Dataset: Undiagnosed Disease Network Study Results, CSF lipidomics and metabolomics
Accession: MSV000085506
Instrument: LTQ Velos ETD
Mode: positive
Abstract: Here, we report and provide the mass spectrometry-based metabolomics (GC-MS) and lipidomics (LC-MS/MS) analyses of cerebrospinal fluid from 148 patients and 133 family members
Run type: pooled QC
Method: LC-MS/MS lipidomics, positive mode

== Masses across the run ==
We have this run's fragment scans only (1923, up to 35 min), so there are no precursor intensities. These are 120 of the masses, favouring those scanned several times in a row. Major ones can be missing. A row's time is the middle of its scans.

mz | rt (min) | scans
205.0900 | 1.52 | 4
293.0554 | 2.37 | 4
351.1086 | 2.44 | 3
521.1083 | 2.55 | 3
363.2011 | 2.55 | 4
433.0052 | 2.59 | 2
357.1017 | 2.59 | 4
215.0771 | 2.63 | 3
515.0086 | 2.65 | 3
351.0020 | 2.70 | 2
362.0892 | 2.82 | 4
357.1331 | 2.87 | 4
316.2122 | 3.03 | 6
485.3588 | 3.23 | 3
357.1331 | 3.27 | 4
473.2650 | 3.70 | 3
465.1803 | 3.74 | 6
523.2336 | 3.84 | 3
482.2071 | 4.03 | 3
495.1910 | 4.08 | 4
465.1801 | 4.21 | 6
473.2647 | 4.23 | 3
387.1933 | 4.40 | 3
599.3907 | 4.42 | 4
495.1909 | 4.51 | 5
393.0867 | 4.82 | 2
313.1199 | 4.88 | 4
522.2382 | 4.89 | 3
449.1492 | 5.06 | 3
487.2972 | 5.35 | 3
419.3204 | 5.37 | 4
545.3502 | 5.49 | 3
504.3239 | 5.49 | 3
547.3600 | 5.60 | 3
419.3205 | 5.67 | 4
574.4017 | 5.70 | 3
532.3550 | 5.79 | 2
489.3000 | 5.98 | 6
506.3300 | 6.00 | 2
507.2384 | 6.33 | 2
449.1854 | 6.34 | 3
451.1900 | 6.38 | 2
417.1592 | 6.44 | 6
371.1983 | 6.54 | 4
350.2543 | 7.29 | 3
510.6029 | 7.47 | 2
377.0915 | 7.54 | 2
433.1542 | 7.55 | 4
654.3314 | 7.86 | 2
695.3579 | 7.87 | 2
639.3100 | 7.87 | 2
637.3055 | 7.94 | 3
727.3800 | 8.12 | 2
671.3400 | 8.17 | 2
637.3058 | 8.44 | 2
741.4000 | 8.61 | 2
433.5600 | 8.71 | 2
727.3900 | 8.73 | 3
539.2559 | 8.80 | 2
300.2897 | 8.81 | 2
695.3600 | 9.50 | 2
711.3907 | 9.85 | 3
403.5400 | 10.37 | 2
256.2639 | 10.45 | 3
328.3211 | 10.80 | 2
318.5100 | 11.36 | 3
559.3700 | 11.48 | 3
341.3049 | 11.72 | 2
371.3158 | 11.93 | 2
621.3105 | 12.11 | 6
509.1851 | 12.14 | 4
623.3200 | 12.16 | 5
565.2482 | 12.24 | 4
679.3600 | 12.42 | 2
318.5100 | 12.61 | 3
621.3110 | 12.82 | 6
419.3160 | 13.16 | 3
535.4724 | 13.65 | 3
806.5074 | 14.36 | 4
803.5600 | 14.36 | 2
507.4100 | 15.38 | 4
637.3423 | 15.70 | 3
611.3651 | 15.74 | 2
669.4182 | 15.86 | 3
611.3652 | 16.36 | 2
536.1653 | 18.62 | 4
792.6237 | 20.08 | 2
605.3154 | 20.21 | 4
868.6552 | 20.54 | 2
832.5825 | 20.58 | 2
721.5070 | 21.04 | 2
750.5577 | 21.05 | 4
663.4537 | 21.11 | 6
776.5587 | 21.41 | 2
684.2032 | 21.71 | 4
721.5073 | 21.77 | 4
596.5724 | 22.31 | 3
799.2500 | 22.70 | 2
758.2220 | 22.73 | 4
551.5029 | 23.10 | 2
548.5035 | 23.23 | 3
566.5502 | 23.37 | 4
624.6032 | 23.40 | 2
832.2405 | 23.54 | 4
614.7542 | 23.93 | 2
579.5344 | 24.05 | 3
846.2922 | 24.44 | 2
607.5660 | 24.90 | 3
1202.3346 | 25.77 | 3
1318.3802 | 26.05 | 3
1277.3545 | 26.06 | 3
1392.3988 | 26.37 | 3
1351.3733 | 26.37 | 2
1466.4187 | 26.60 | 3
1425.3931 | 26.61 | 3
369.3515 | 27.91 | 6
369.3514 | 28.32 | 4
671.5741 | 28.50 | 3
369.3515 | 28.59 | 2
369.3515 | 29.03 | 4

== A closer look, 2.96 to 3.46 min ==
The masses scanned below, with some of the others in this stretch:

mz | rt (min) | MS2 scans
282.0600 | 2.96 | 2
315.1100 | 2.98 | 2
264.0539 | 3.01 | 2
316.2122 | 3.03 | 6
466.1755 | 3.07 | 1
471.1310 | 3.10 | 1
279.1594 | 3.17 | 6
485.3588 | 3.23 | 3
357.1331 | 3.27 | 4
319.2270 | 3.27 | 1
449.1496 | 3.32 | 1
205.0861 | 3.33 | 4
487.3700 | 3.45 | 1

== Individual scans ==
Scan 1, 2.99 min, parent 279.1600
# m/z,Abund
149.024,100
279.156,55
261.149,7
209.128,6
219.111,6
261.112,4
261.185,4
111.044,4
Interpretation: Likely formula C16H22O4 ([M+H]+, ion C16H23O4+). Confidence 0.94. Likely class: Benzene and substituted derivatives.
Peaks: 149.024 C8H5O3+ | 261.149 C16H21O3+ (loss of H2O) | 279.156 C16H23O4+ (precursor)

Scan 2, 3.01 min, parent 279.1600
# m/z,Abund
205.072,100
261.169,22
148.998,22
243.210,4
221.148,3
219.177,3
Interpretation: Tentative composition C16H23O4+. This scan alone may not settle the call. Much of the strong signal is not assigned to this ion.

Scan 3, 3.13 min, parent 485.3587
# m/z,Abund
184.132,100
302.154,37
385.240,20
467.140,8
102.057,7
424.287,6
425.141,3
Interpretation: The ion is C26H49N2O6+. This scan alone may not settle the call.

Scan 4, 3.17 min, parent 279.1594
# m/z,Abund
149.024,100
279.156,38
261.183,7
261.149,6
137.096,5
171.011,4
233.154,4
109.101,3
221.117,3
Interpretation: Likely formula C16H22O4 ([M+H]+, ion C16H23O4+). Confidence 0.94. Likely class: Benzene and substituted derivatives.
Peaks: 137.096 C9H13O+ | 149.024 C8H5O3+ | 261.149 C16H21O3+ (loss of H2O)

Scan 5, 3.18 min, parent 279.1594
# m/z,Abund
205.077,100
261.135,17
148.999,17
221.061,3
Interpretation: The ion is C16H23O4+. This scan alone may not settle the call. Much of the strong signal is not assigned to this ion.

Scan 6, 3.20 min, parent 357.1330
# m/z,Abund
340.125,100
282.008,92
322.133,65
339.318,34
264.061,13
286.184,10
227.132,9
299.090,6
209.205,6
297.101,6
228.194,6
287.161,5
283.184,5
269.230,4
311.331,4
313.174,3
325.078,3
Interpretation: The ion is C12H25N2O8S+. This scan alone may not settle the call. Much of the strong signal is not assigned to this ion.

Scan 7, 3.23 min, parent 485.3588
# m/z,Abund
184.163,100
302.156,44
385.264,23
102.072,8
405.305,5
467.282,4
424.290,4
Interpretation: The ion is C26H49N2O6+. This scan alone may not settle the call. Much of the strong signal is not assigned to this ion.

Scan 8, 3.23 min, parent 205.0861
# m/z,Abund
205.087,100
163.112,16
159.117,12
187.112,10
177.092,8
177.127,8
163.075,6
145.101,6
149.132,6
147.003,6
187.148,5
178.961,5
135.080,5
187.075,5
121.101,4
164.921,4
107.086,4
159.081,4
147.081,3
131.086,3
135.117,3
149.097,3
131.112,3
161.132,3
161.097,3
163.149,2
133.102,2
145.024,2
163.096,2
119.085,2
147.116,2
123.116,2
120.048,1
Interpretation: Tentative composition C12H13O3+. This scan alone may not settle the call.

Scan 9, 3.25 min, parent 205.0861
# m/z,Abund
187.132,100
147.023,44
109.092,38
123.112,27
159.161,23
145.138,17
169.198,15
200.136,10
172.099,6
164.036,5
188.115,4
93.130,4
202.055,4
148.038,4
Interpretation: Tentative composition C12H13O3+. This scan alone may not settle the call. Much of the strong signal is not assigned to this ion.

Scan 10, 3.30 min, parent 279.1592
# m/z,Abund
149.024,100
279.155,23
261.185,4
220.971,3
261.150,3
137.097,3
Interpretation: [M+H]+ of C16H22O4; a weak lead is Dibutyl phthalate, CCCCOC(=O)c1ccccc1C(=O)OCCCC or something close to it. Confidence 0.50. Likely class: Benzene and substituted derivatives.
Peaks: 149.024 C8H5O3+

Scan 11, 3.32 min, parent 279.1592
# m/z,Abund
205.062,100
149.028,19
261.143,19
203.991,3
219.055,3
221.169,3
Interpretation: The ion is C16H23O4+. This scan alone may not settle the call. Much of the strong signal is not assigned to this ion.

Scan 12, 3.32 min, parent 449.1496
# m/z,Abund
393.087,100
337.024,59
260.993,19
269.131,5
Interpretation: Formula candidates: C19H31O8P2+ 0.20. Precursor loses C4H8 to 393.087.

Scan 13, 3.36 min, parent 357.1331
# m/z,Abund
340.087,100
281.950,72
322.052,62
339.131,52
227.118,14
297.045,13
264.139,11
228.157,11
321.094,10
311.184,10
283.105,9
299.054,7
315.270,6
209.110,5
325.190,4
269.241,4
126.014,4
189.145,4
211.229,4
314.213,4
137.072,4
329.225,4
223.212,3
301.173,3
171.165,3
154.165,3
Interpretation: The ion is C12H25N2O8S+. This scan alone may not settle the call. Much of the strong signal is not assigned to this ion.

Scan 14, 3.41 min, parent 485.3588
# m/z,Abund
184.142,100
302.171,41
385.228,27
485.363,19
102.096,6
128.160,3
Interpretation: The ion is C26H49N2O6+. This scan alone may not settle the call. Much of the strong signal is not assigned to this ion.

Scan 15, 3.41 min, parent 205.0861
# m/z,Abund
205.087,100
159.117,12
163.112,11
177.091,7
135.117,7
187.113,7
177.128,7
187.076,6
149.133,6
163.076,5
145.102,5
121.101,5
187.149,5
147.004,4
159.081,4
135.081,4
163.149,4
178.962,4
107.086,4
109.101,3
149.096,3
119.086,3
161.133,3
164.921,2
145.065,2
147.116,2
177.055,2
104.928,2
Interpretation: Tentative composition C12H13O3+. This scan alone may not settle the call.

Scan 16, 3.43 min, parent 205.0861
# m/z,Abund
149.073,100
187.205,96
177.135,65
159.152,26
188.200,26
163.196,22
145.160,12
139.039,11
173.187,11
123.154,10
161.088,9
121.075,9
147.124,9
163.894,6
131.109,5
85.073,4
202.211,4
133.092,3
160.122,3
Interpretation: Tentative composition C12H13O3+. This scan alone may not settle the call. Much of the strong signal is not assigned to this ion.

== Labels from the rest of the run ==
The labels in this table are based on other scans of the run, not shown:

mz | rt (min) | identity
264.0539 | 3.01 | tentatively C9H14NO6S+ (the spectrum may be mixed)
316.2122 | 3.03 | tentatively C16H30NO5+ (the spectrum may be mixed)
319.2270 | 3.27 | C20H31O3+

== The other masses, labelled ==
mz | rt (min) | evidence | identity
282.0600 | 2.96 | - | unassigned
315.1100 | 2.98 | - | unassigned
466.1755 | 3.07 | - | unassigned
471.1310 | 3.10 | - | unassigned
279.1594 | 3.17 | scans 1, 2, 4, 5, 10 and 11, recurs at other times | tentatively Dibutyl phthalate or an isomer, C16H22O4 [M+H]+, usually a lab contaminant (perhaps background, or a peak's tail)
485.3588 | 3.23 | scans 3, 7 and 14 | probably C26H49N2O6+
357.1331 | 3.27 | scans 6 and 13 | probably C12H25N2O8S+ (the spectrum may be mixed)
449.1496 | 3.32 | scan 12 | unassigned
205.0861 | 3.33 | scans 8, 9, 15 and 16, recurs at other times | tentatively C12H13O3+ (perhaps background, or a peak's tail)
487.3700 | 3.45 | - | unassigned